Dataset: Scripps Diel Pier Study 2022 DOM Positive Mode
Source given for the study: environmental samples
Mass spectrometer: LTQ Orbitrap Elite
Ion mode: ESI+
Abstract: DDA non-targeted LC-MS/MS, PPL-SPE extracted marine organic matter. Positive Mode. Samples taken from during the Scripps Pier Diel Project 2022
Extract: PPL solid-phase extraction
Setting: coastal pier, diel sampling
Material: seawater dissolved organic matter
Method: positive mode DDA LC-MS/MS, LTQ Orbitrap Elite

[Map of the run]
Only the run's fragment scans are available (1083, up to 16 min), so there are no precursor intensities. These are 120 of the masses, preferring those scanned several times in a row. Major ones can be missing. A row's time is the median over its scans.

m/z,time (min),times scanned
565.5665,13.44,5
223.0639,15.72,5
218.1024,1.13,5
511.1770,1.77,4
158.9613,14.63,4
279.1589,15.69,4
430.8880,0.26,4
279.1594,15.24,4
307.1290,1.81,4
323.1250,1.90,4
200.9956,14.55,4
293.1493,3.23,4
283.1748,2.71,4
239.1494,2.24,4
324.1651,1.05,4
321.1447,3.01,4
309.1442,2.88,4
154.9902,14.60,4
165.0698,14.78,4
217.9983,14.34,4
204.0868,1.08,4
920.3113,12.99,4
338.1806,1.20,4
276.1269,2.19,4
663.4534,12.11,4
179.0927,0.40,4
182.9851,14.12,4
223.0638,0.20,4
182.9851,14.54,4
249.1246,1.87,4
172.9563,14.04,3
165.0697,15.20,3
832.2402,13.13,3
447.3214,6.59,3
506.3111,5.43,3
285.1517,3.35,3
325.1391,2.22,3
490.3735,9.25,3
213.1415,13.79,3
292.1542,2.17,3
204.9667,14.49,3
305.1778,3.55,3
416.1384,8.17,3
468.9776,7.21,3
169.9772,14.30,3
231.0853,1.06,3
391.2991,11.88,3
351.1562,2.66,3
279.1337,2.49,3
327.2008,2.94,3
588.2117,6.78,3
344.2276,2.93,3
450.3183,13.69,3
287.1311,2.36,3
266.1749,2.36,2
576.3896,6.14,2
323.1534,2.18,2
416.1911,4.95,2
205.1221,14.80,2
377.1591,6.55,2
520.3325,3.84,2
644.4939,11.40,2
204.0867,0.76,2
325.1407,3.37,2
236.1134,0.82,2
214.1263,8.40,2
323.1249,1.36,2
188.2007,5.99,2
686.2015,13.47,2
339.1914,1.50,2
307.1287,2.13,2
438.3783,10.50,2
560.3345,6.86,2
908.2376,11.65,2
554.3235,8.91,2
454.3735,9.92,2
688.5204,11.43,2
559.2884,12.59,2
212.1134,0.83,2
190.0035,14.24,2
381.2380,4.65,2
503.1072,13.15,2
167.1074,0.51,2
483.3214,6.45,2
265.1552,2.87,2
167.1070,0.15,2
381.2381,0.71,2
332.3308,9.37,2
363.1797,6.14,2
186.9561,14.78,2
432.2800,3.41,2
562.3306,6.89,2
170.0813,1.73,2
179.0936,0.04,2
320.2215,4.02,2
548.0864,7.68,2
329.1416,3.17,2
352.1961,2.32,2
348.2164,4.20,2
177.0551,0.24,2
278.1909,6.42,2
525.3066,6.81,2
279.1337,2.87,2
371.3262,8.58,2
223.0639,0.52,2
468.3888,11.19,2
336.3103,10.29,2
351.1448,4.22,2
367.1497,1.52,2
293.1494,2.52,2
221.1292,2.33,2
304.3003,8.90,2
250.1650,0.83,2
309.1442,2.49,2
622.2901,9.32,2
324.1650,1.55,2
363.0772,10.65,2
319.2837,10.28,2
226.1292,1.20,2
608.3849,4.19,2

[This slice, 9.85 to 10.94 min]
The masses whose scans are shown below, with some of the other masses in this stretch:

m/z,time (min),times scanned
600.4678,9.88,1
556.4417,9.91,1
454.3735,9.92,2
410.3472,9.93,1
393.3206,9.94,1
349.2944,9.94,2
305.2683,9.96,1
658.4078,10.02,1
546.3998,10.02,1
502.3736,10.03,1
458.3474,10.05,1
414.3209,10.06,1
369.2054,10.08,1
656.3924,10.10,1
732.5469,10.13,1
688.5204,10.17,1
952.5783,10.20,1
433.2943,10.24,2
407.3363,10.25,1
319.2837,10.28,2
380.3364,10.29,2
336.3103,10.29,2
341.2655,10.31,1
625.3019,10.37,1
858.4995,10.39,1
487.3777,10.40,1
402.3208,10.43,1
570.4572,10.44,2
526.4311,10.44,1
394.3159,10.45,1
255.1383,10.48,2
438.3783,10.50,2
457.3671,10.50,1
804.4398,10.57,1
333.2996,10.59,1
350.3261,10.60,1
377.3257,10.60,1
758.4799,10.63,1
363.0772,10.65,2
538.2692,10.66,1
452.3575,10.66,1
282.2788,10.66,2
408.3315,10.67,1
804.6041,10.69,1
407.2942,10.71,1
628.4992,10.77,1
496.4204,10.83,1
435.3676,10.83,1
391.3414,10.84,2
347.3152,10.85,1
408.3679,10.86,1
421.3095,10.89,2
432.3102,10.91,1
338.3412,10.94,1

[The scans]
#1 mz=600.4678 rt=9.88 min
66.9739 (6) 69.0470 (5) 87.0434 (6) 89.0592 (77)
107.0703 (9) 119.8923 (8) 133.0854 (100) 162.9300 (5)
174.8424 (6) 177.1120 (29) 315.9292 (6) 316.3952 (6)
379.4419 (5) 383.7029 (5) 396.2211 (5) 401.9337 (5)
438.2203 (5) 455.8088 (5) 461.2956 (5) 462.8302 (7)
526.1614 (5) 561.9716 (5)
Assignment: Likely Polidocanol, CCCCCCCCCCCCOCCOCCOCCOCCOCCOCCOCCOCCOCCO or a close isomer (C30H62O10, [M+NH4]+). A better scan would help confirm this.
Peak formulas, by exact mass: m/z 177.1120 C8H17O4+; m/z 133.0854 C6H13O3+; m/z 107.0703 C4H11O3+; m/z 89.0592 C4H9O2+; m/z 87.0434 C4H7O2+

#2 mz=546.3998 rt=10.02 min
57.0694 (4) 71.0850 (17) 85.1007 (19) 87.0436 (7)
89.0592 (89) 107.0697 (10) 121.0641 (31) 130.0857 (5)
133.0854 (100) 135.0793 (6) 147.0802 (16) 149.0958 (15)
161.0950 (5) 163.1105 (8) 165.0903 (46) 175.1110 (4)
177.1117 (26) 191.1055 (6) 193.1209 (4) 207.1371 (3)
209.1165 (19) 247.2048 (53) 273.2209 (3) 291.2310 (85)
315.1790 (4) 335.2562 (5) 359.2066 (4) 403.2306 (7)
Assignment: Tentatively CCCCCCCCCc1ccc(OCCOCCOCCOCCOCCOCCOCCO)cc1 or a related isomer (C29H52O8, [M+NH4]+). Class: Benzene and substituted derivatives.
Peak formulas, by exact mass: m/z 403.2306 C20H35O8+; m/z 291.2310 C19H31O2+; m/z 247.2048 C17H27O+; m/z 209.1165 C12H17O3+; m/z 191.1055 C12H15O2+; m/z 165.0903 C10H13O2+; m/z 163.1105 C11H15O+; m/z 161.0950 C11H13O+; m/z 149.0958 C10H13O+; m/z 147.0802 C10H11O+; m/z 135.0793 C9H11O+; m/z 121.0641 C8H9O+; m/z 107.0697 C4H11O3+; m/z 87.0436 C4H7O2+; m/z 85.1007 C6H13+; m/z 71.0850 C5H11+
Possible structures for C29H52O8 [M+NH4]+ (probability): CCCCCCCCCc1ccc(OCCOCCOCCOCCOCCOCCOCCO)cc1 22%; CCCCCCC(C)(C)c1ccc(OCCOCCOCCOCCOCCOCCOCCO)cc1 18%; none of these 60%

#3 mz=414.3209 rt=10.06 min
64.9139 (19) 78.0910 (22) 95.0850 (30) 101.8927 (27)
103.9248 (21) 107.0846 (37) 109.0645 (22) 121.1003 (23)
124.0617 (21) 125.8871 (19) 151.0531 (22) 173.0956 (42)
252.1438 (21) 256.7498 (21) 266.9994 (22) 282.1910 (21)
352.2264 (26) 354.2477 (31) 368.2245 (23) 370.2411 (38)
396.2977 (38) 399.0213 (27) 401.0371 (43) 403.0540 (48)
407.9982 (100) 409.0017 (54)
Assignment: Low-mass fragments fit 121.1003 C9H13+, 109.0645 C7H9O+, 107.0846 C8H11+, 95.0850 C7H11+. No confident formula. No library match.

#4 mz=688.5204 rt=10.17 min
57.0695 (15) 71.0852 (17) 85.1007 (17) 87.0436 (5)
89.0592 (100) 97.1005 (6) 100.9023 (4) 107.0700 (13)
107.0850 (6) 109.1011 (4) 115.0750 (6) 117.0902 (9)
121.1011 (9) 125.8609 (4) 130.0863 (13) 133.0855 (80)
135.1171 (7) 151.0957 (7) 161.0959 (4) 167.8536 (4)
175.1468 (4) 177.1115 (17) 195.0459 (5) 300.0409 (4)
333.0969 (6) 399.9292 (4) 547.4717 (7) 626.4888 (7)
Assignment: Ion C34H74NO12+, likely [M+NH4]+ of C34H70O12; structure open.
Peak formulas, by exact mass: m/z 177.1115 C8H17O4+; m/z 161.0959 C11H13O+; m/z 151.0957 C6H15O4+; m/z 135.1171 C10H15+; m/z 133.0855 C6H13O3+; m/z 121.1011 C9H13+; m/z 117.0902 C6H13O2+; m/z 115.0750 C6H11O2+; m/z 107.0850 C8H11+; m/z 107.0700 C4H11O3+; m/z 97.1005 C7H13+; m/z 89.0592 C4H9O2+; m/z 87.0436 C4H7O2+; m/z 85.1007 C6H13+; m/z 71.0852 C5H11+; m/z 57.0695 C4H9+

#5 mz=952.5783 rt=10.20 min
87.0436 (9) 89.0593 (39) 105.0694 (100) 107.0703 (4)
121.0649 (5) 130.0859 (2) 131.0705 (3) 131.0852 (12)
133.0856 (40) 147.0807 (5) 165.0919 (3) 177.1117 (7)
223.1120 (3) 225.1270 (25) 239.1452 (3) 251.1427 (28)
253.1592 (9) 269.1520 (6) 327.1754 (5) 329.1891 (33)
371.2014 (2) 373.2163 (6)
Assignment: Low-mass fragments fit 133.0856 C6H13O3+, 131.0852 C10H11+, 121.0649 C8H9O+, 105.0694 C8H9+, 89.0593 C4H9O2+, 87.0436 C4H7O2+. No confident formula. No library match.

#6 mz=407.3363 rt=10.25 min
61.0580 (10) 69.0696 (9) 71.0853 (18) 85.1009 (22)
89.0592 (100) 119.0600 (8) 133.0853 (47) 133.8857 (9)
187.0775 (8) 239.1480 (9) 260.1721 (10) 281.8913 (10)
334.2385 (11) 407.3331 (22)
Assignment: [M+H]+ of C22H46O6. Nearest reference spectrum Laureth-5, CCCCCCCCCCCCOCCOCCOCCOCCOCCO; the fit is partial, so an isomer is as likely. Chain, branch and double-bond positions are not determined.
Peak formulas, by exact mass: m/z 407.3331 C22H47O6+ (precursor); m/z 239.1480 C10H23O6+; m/z 85.1009 C6H13+; m/z 71.0853 C5H11+; m/z 69.0696 C5H9+

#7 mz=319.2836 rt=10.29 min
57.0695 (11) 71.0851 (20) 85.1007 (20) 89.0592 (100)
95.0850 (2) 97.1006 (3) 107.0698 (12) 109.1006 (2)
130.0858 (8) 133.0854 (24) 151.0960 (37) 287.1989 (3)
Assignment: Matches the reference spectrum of Triethylene Glycol Monododecyl Ether. Formula C18H38O4, ion [M+H]+, structure CCCCCCCCCCCCOCCOCCOCCO. Chain isomers are possible.
Peak formulas, by exact mass: m/z 151.0960 C6H15O4+; m/z 107.0698 C4H11O3+; m/z 97.1006 C7H13+; m/z 85.1007 C6H13+; m/z 71.0851 C5H11+; m/z 57.0695 C4H9+

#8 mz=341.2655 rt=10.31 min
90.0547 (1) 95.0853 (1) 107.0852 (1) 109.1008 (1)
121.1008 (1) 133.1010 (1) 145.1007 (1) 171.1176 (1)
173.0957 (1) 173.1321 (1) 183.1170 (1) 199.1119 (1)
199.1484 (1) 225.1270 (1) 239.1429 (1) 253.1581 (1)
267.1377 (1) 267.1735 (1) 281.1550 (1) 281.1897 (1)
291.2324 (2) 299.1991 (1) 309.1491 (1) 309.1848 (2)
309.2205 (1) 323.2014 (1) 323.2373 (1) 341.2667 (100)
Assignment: Comes out with scan 7, and the two masses fit one molecule, C18H38O4, as [M+H]+ there and [M+Na]+ here. The ion is then C18H38NaO4+.

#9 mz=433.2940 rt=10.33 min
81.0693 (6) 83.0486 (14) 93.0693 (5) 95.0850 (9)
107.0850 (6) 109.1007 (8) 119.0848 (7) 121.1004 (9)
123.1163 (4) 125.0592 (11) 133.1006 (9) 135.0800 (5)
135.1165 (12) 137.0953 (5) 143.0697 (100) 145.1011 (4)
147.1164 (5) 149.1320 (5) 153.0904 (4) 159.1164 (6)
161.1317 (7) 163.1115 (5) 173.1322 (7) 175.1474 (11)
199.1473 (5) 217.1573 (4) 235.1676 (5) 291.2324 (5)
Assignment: Composition C26H41O5+; not identified further.
Peak formulas, by exact mass: m/z 235.1676 C15H23O2+; m/z 217.1573 C15H21O+; m/z 199.1473 C15H19+; m/z 175.1474 C13H19+; m/z 173.1322 C13H17+; m/z 163.1115 C11H15O+; m/z 161.1317 C12H17+; m/z 159.1164 C12H15+; m/z 149.1320 C11H17+; m/z 147.1164 C11H15+; m/z 145.1011 C11H13+; m/z 143.0697 C7H11O3+; m/z 137.0953 C9H13O+; m/z 135.1165 C10H15+; m/z 135.0800 C9H11O+; m/z 133.1006 C10H13+; m/z 125.0592 C7H9O2+; m/z 123.1163 C9H15+; m/z 121.1004 C9H13+; m/z 119.0848 C9H11+; m/z 109.1007 C8H13+; m/z 107.0850 C8H11+; m/z 95.0850 C7H11+; m/z 93.0693 C7H9+; m/z 83.0486 C5H7O+; m/z 81.0693 C6H9+

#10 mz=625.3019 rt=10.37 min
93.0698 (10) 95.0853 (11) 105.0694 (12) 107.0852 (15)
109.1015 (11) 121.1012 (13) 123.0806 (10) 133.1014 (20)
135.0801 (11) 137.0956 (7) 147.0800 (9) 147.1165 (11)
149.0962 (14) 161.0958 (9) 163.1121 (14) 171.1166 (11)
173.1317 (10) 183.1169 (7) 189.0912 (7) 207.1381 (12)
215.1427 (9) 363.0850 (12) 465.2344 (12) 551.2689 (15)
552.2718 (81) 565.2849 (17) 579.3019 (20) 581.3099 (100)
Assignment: Composition C36H41N4O6+; not identified further. A better scan would help confirm this.
Peak formulas, by exact mass: m/z 581.3099 C35H41N4O4+ loss of CO2; m/z 552.2718 C35H38NO5+ loss of CH3N3O; m/z 465.2344 C27H33N2O5+; m/z 215.1427 C15H19O+; m/z 189.0912 C12H13O2+; m/z 183.1169 C14H15+; m/z 173.1317 C13H17+; m/z 171.1166 C13H15+; m/z 161.0958 C11H13O+; m/z 149.0962 C10H13O+; m/z 147.1165 C11H15+; m/z 147.0800 C10H11O+; m/z 137.0956 C9H13O+; m/z 135.0801 C9H11O+; m/z 133.1014 C10H13+; m/z 123.0806 C8H11O+; m/z 121.1012 C9H13+; m/z 109.1015 C8H13+; m/z 107.0852 C8H11+; m/z 105.0694 C8H9+; m/z 95.0853 C7H11+; m/z 93.0698 C7H9+
Possible structures for C36H40N4O6 [M+H]+ (probability): C=Cc1c(C)c2cc3nc(c(CC(=O)OC)c4nc(cc5[nH]c(cc1[nH]2)c(C)c5CC)C(C)=C4C(=O)O)C(CCC(=O)OC)C3C 33%; none of these 67%

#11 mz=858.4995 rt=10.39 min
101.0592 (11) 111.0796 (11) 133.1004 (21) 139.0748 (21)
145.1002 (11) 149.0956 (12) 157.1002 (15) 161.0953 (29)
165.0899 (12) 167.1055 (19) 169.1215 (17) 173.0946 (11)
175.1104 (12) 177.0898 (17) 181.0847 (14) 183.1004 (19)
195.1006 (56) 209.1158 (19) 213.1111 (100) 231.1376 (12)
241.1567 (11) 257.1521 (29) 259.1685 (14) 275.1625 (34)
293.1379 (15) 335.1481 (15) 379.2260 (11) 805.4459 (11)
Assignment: Composition C47H72NO13+; not identified further.
Peak formulas, by exact mass: m/z 805.4459 C47H65O11+ loss of 2 H2O + NH3; m/z 379.2260 C25H31O3+; m/z 335.1481 C18H23O6+; m/z 293.1379 C16H21O5+; m/z 275.1625 C17H23O3+; m/z 259.1685 C17H23O2+; m/z 257.1521 C17H21O2+; m/z 241.1567 C17H21O+; m/z 231.1376 C15H19O2+; m/z 213.1111 C11H17O4+; m/z 209.1158 C12H17O3+; m/z 195.1006 C11H15O3+; m/z 183.1004 C10H15O3+; m/z 181.0847 C10H13O3+; m/z 177.0898 C11H13O2+; m/z 175.1104 C12H15O+; m/z 173.0946 C12H13O+; m/z 169.1215 C10H17O2+; m/z 167.1055 C10H15O2+; m/z 165.0899 C10H13O2+; m/z 161.0953 C11H13O+; m/z 157.1002 C12H13+; m/z 149.0956 C10H13O+; m/z 145.1002 C11H13+; m/z 139.0748 C8H11O2+; m/z 133.1004 C10H13+; m/z 111.0796 C7H11O+; m/z 101.0592 C5H9O2+

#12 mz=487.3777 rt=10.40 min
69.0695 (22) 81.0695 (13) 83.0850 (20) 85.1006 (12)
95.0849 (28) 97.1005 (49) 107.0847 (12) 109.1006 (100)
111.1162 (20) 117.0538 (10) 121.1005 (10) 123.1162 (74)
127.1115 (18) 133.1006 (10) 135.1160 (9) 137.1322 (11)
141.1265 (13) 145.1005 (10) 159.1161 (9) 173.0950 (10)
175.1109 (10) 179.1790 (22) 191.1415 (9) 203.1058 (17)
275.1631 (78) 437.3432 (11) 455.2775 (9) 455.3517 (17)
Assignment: Composition C31H51O4+; not identified further.
Peak formulas, by exact mass: m/z 455.3517 C30H47O3+ loss of CH4O; m/z 275.1631 C17H23O3+; m/z 203.1058 C13H15O2+; m/z 191.1415 C13H19O+; m/z 179.1790 C13H23+; m/z 175.1109 C12H15O+; m/z 173.0950 C12H13O+; m/z 159.1161 C12H15+; m/z 145.1005 C11H13+; m/z 141.1265 C9H17O+; m/z 137.1322 C10H17+; m/z 135.1160 C10H15+; m/z 133.1006 C10H13+; m/z 127.1115 C8H15O+; m/z 123.1162 C9H15+; m/z 121.1005 C9H13+; m/z 117.0538 C5H9O3+; m/z 111.1162 C8H15+; m/z 109.1006 C8H13+; m/z 107.0847 C8H11+; m/z 97.1005 C7H13+; m/z 95.0849 C7H11+; m/z 85.1006 C6H13+; m/z 83.0850 C6H11+; m/z 81.0695 C6H9+; m/z 69.0695 C5H9+

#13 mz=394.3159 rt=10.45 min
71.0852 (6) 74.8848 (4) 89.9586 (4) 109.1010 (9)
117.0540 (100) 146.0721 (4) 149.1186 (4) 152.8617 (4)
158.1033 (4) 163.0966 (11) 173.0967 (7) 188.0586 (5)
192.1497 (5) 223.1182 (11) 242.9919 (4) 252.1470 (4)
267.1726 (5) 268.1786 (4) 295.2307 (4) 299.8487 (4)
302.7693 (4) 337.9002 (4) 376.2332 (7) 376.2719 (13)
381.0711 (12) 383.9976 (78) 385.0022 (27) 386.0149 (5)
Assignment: Low-mass fragments fit 117.0540 C5H9O3+, 109.1010 C8H13+, 71.0852 C5H11+. No confident formula. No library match.

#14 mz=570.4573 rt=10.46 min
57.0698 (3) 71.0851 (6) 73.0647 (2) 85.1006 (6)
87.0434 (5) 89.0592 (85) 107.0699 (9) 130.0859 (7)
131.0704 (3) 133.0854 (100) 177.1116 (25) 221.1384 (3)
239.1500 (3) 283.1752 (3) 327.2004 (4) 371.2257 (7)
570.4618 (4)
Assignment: Ion C29H64NO9+, likely [M+NH4]+ of C29H60O9; structure open.
Peak formulas, by exact mass: m/z 570.4618 C29H64NO9+ (precursor); m/z 371.2257 C16H35O9+; m/z 327.2004 C14H31O8+; m/z 177.1116 C8H17O4+; m/z 133.0854 C6H13O3+; m/z 107.0699 C4H11O3+; m/z 89.0592 C4H9O2+; m/z 87.0434 C4H7O2+; m/z 85.1006 C6H13+; m/z 71.0851 C5H11+
Possible structures for C29H60O9 [M+NH4]+ (probability): CCCCCCCCCCCC(C)OCCOCCOCCOCCOCCOCCOCCOCCO 26%; CCCCCCCCCCCCCOCCOCCOCCOCCOCCOCCOCCOCCO 14%; CCCCCCCCCCC(CC)OCCOCCOCCOCCOCCOCCOCCOCCO (in silico) 4%; CCCCCCC(CCCCCC)OCCOCCOCCOCCOCCOCCOCCOCCO (in silico) 3%; none of these 53%

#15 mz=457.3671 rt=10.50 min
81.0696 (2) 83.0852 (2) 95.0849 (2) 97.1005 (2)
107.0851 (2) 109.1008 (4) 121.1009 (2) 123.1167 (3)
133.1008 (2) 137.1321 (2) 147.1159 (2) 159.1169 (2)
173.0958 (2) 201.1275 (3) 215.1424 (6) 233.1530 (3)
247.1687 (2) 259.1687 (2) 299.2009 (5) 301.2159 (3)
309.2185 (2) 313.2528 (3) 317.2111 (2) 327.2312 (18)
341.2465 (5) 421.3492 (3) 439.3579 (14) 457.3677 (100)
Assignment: Composition C30H49O3+; not identified further.
Peak formulas, by exact mass: m/z 457.3677 C30H49O3+ (precursor); m/z 341.2465 C23H33O2+; m/z 327.2312 C22H31O2+; m/z 317.2111 C20H29O3+; m/z 301.2159 C20H29O2+; m/z 259.1687 C17H23O2+; m/z 247.1687 C16H23O2+; m/z 233.1530 C15H21O2+; m/z 215.1424 C15H19O+; m/z 201.1275 C14H17O+; m/z 173.0958 C12H13O+; m/z 159.1169 C12H15+; m/z 147.1159 C11H15+; m/z 137.1321 C10H17+; m/z 133.1008 C10H13+; m/z 123.1167 C9H15+; m/z 121.1009 C9H13+; m/z 109.1008 C8H13+; m/z 107.0851 C8H11+; m/z 97.1005 C7H13+; m/z 95.0849 C7H11+; m/z 83.0852 C6H11+; m/z 81.0696 C6H9+

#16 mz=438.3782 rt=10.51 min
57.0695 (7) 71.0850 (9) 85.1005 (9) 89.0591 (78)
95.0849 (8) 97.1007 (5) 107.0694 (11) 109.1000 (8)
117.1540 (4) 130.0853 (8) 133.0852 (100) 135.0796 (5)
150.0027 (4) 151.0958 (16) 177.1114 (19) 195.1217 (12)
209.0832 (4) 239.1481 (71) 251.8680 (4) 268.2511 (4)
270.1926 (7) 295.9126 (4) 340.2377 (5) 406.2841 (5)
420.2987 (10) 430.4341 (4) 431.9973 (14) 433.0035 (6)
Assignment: Ion C23H52NO6+, likely [M+NH4]+ of C23H48O6; structure open.
Peak formulas, by exact mass: m/z 239.1481 C10H23O6+; m/z 195.1217 C8H19O5+; m/z 151.0958 C6H15O4+; m/z 135.0796 C9H11O+; m/z 109.1000 C8H13+; m/z 107.0694 C4H11O3+; m/z 97.1007 C7H13+; m/z 95.0849 C7H11+; m/z 85.1005 C6H13+; m/z 71.0850 C5H11+; m/z 57.0695 C4H9+
Possible structures for C23H48O6 [M+NH4]+ (probability): 2-[2-[2-[2-(2-tridecoxyethoxy)ethoxy]ethoxy]ethoxy]ethanol, CCCCCCCCCCCCCOCCOCCOCCOCCOCCO 22%; CCCCCCCCCCCC(C)OCCOCCOCCOCCOCCO (in silico) 5%; none of these 73%

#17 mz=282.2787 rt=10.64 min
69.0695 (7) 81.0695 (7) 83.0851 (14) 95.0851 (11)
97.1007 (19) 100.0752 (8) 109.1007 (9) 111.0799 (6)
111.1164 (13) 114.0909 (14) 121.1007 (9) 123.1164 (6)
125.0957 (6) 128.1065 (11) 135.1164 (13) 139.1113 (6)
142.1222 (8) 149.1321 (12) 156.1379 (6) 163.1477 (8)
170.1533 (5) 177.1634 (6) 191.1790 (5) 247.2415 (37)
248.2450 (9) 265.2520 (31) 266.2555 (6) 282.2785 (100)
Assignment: Composition C18H36NO+; not identified further.
Peak formulas, by exact mass: m/z 282.2785 C18H36NO+ (precursor); m/z 265.2520 C18H33O+ loss of NH3; m/z 247.2415 C18H31+ loss of H2O + NH3; m/z 170.1533 C10H20NO+; m/z 156.1379 C9H18NO+; m/z 149.1321 C11H17+; m/z 142.1222 C8H16NO+; m/z 139.1113 C9H15O+; m/z 135.1164 C10H15+; m/z 128.1065 C7H14NO+; m/z 125.0957 C8H13O+; m/z 123.1164 C9H15+; m/z 121.1007 C9H13+; m/z 114.0909 C6H12NO+; m/z 111.1164 C8H15+; m/z 111.0799 C7H11O+; m/z 109.1007 C8H13+; m/z 100.0752 C5H10NO+; m/z 97.1007 C7H13+; m/z 95.0851 C7H11+; m/z 83.0851 C6H11+; m/z 81.0695 C6H9+; m/z 69.0695 C5H9+

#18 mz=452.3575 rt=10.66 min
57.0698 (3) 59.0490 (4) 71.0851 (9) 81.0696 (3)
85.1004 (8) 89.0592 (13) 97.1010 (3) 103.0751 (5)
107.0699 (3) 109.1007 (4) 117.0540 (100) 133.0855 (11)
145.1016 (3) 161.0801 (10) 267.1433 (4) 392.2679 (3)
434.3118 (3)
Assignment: Tentatively CCCCCCCCCCCCOCCOCCOCCOCCOCC(=O)OC or a related isomer (C23H46O7, [M+NH4]+).
Peak formulas, by exact mass: m/z 267.1433 C11H23O7+; m/z 161.0801 C7H13O4+; m/z 133.0855 C6H13O3+; m/z 117.0540 C5H9O3+; m/z 103.0751 C5H11O2+; m/z 89.0592 C4H9O2+; m/z 85.1004 C6H13+; m/z 71.0851 C5H11+; m/z 59.0490 C3H7O+

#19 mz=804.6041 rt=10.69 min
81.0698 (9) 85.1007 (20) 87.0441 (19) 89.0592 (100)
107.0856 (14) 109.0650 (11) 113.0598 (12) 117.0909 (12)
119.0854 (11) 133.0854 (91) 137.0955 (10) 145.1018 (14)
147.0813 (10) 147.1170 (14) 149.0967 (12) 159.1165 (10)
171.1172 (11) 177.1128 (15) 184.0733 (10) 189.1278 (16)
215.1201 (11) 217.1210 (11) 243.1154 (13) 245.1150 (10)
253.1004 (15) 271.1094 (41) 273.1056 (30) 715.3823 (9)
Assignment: Best ion formula, uncertain: C40H86NO14+.
Peak formulas, by exact mass: m/z 271.1094 C20H15O+; m/z 253.1004 C20H13+; m/z 243.1154 C19H15+; m/z 217.1210 C14H17O2+; m/z 159.1165 C12H15+; m/z 147.1170 C11H15+; m/z 137.0955 C9H13O+; m/z 133.0854 C6H13O3+; m/z 119.0854 C9H11+; m/z 117.0909 C6H13O2+; m/z 113.0598 C6H9O2+; m/z 109.0650 C7H9O+; m/z 107.0856 C8H11+; m/z 89.0592 C4H9O2+; m/z 87.0441 C4H7O2+; m/z 85.1007 C6H13+; m/z 81.0698 C6H9+
Possible structures for C40H82O14 [M+NH4]+ (probability): CCCCCCCCCCCCCCOCCOCCOCCOCCOCCOCCOCCOCCOCCOCCOCCOCCOCCO 18%; none of these 82%

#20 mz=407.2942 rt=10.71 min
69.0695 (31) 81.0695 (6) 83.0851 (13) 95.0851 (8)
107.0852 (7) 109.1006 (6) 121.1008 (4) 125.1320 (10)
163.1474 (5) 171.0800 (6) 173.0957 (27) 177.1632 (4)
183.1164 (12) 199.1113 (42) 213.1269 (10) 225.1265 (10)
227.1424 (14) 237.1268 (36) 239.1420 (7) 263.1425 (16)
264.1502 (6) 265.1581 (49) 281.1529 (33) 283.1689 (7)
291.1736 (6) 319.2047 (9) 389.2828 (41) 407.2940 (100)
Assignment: Composition C28H39O2+; not identified further.
Peak formulas, by exact mass: m/z 407.2940 C28H39O2+ (precursor); m/z 389.2828 C28H37O+ loss of H2O; m/z 319.2047 C23H27O+ loss of C5H12O; m/z 291.1736 C21H23O+; m/z 283.1689 C19H23O2+; m/z 281.1529 C19H21O2+; m/z 265.1581 C19H21O+; m/z 264.1502 C19H20O+•; m/z 263.1425 C19H19O+; m/z 239.1420 C17H19O+; m/z 237.1268 C17H17O+; m/z 227.1424 C16H19O+; m/z 225.1265 C16H17O+; m/z 213.1269 C15H17O+; m/z 199.1113 C14H15O+; m/z 183.1164 C14H15+; m/z 177.1632 C13H21+; m/z 173.0957 C12H13O+; m/z 171.0800 C12H11O+; m/z 163.1474 C12H19+; m/z 125.1320 C9H17+; m/z 121.1008 C9H13+; m/z 109.1006 C8H13+; m/z 107.0852 C8H11+; m/z 95.0851 C7H11+; m/z 83.0851 C6H11+; m/z 81.0695 C6H9+; m/z 69.0695 C5H9+

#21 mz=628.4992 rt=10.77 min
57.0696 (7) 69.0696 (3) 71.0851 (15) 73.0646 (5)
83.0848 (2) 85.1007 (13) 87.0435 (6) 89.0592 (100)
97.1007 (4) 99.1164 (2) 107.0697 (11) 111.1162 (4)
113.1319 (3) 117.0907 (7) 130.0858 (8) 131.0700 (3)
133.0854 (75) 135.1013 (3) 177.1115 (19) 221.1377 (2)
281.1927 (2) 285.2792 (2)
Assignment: Composition C32H70NO10+; not identified further.
Peak formulas, by exact mass: m/z 177.1115 C8H17O4+; m/z 133.0854 C6H13O3+; m/z 117.0907 C6H13O2+; m/z 111.1162 C8H15+; m/z 107.0697 C4H11O3+; m/z 97.1007 C7H13+; m/z 89.0592 C4H9O2+; m/z 87.0435 C4H7O2+; m/z 85.1007 C6H13+; m/z 73.0646 C4H9O+; m/z 71.0851 C5H11+; m/z 57.0696 C4H9+

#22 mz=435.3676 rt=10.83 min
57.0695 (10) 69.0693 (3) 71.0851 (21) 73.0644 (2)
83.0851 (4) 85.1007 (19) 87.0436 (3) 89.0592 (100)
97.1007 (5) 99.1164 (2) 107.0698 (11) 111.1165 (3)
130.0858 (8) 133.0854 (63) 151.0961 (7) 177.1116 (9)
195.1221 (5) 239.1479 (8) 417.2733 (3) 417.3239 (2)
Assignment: Tentatively CCCCCCCCCCCCCCOCCOCCOCCOCCOCCO or a related isomer (C24H50O6, [M+H]+).
Peak formulas, by exact mass: m/z 239.1479 C10H23O6+; m/z 195.1221 C8H19O5+; m/z 151.0961 C6H15O4+; m/z 107.0698 C4H11O3+; m/z 97.1007 C7H13+; m/z 85.1007 C6H13+; m/z 83.0851 C6H11+; m/z 71.0851 C5H11+; m/z 57.0695 C4H9+

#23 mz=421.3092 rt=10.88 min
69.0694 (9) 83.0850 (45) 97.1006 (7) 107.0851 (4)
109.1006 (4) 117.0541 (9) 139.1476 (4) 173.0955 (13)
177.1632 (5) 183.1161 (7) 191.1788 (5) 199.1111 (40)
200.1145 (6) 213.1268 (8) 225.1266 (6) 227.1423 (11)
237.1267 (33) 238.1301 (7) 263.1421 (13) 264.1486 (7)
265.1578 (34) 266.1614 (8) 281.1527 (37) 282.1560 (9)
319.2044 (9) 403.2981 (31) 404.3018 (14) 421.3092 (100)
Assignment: Composition C29H41O2+; not identified further.
Peak formulas, by exact mass: m/z 421.3092 C29H41O2+ (precursor); m/z 403.2981 C29H39O+ loss of H2O; m/z 319.2044 C23H27O+; m/z 281.1527 C19H21O2+; m/z 265.1578 C19H21O+; m/z 264.1486 C19H20O+•; m/z 263.1421 C19H19O+; m/z 237.1267 C17H17O+; m/z 227.1423 C16H19O+; m/z 225.1266 C16H17O+; m/z 213.1268 C15H17O+; m/z 199.1111 C14H15O+; m/z 191.1788 C14H23+; m/z 183.1161 C14H15+; m/z 177.1632 C13H21+; m/z 173.0955 C12H13O+; m/z 139.1476 C10H19+; m/z 109.1006 C8H13+; m/z 107.0851 C8H11+; m/z 97.1006 C7H13+; m/z 83.0850 C6H11+; m/z 69.0694 C5H9+

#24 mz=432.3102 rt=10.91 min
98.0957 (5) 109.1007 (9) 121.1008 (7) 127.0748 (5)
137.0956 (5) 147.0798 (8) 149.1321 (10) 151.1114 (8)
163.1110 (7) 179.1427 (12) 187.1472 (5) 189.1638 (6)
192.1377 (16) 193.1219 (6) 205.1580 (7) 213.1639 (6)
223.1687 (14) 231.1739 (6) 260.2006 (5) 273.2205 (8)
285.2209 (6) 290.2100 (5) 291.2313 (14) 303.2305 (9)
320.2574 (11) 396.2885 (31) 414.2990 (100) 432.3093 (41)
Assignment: Composition C26H42NO4+; not identified further.
Peak formulas, by exact mass: m/z 432.3093 C26H42NO4+ (precursor); m/z 414.2990 C26H40NO3+ loss of H2O; m/z 396.2885 C26H38NO2+ loss of 2 H2O; m/z 320.2574 C20H34NO2+; m/z 303.2305 C20H31O2+; m/z 291.2313 C19H31O2+; m/z 290.2100 C18H28NO2+; m/z 285.2209 C20H29O+; m/z 273.2205 C19H29O+; m/z 260.2006 C17H26NO+; m/z 231.1739 C16H23O+; m/z 223.1687 C14H23O2+; m/z 205.1580 C14H21O+; m/z 193.1219 C12H17O2+; m/z 192.1377 C12H18NO+; m/z 189.1638 C14H21+; m/z 187.1472 C14H19+; m/z 179.1427 C12H19O+; m/z 163.1110 C11H15O+; m/z 151.1114 C10H15O+; m/z 149.1321 C11H17+; m/z 147.0798 C10H11O+; m/z 137.0956 C9H13O+; m/z 127.0748 C7H11O2+; m/z 121.1008 C9H13+; m/z 109.1007 C8H13+; m/z 98.0957 C6H12N+

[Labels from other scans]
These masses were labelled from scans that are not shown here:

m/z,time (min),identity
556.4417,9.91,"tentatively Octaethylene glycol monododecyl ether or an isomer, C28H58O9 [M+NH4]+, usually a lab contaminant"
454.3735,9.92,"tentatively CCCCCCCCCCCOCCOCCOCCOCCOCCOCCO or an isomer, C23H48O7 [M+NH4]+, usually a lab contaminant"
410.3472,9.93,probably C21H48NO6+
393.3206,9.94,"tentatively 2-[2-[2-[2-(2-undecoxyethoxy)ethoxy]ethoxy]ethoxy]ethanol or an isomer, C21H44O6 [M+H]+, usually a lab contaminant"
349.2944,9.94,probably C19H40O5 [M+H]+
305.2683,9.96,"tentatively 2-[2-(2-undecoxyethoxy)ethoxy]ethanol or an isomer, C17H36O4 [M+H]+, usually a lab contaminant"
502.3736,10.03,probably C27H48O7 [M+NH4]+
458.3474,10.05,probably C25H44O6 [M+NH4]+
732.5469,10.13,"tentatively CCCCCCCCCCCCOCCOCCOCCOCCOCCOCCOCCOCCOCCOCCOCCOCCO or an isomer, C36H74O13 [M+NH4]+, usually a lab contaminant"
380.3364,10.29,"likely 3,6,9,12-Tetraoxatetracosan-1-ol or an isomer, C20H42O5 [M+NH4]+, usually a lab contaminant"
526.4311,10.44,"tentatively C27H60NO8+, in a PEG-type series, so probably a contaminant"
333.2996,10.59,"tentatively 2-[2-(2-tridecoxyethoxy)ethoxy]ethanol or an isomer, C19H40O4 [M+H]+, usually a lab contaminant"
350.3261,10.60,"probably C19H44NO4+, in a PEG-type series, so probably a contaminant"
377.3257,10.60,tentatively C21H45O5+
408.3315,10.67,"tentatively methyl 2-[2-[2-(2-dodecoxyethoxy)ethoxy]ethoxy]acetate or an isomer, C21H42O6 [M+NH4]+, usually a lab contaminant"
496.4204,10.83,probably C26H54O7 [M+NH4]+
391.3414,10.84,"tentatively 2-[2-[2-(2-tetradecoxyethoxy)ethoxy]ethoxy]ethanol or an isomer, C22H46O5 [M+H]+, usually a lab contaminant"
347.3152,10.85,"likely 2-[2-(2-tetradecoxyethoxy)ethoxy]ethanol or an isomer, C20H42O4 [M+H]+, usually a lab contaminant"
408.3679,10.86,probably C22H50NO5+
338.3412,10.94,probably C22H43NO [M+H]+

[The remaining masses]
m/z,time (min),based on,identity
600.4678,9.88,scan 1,"likely Polidocanol or an isomer, C30H62O10 [M+NH4]+, usually a lab contaminant"
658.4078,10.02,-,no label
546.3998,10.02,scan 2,"tentatively CCCCCCCCCc1ccc(OCCOCCOCCOCCOCCOCCOCCO)cc1 or an isomer, C29H52O8 [M+NH4]+, usually a lab contaminant"
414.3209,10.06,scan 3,no label
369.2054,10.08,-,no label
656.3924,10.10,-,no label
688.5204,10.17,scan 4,probably C34H70O12 [M+NH4]+
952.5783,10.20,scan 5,no label
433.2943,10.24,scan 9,C26H41O5+
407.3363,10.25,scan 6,"tentatively Laureth-5 or an isomer, C22H46O6 [M+H]+, usually a lab contaminant"
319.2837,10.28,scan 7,"putatively Triethylene Glycol Monododecyl Ether or an isomer, C18H38O4 [M+H]+, usually a lab contaminant"
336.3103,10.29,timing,"probably [M+NH4]+ of the molecule that gives 319.2837 (putatively Triethylene Glycol Monododecyl Ether or an isomer), usually a lab contaminant"
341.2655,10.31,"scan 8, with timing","probably [M+Na]+ of the molecule that gives 319.2837 (putatively Triethylene Glycol Monododecyl Ether or an isomer), usually a lab contaminant"
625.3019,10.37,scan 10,probably C36H41N4O6+
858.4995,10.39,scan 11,C47H72NO13+
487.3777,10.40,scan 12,C31H51O4+
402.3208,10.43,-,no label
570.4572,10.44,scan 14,"probably C29H60O9 [M+NH4]+, in a PEG-type series, so probably a contaminant"
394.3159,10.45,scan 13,no label
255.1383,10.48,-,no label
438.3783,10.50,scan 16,"probably C23H48O6 [M+NH4]+, in a PEG-type series, so probably a contaminant"
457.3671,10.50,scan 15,C30H49O3+
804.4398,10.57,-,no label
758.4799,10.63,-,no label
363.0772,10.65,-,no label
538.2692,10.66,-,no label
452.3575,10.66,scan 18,"tentatively CCCCCCCCCCCCOCCOCCOCCOCCOCC(=O)OC or an isomer, C23H46O7 [M+NH4]+, usually a lab contaminant"
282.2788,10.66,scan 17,C18H36NO+
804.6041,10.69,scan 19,tentatively C40H86NO14+
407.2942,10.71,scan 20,C28H39O2+
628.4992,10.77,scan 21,C32H70NO10+
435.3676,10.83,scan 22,"tentatively CCCCCCCCCCCCCCOCCOCCOCCOCCOCCO or an isomer, C24H50O6 [M+H]+, usually a lab contaminant"
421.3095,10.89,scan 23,C29H41O2+
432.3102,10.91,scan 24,C26H42NO4+

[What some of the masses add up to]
- At 10.28 min, 3 masses probably come from one molecule, putatively Triethylene Glycol Monododecyl Ether or an isomer (C18H38O4), usually a lab contaminant: 319.2837 [M+H]+, 341.2655 [M+Na]+ and 336.3103 [M+NH4]+.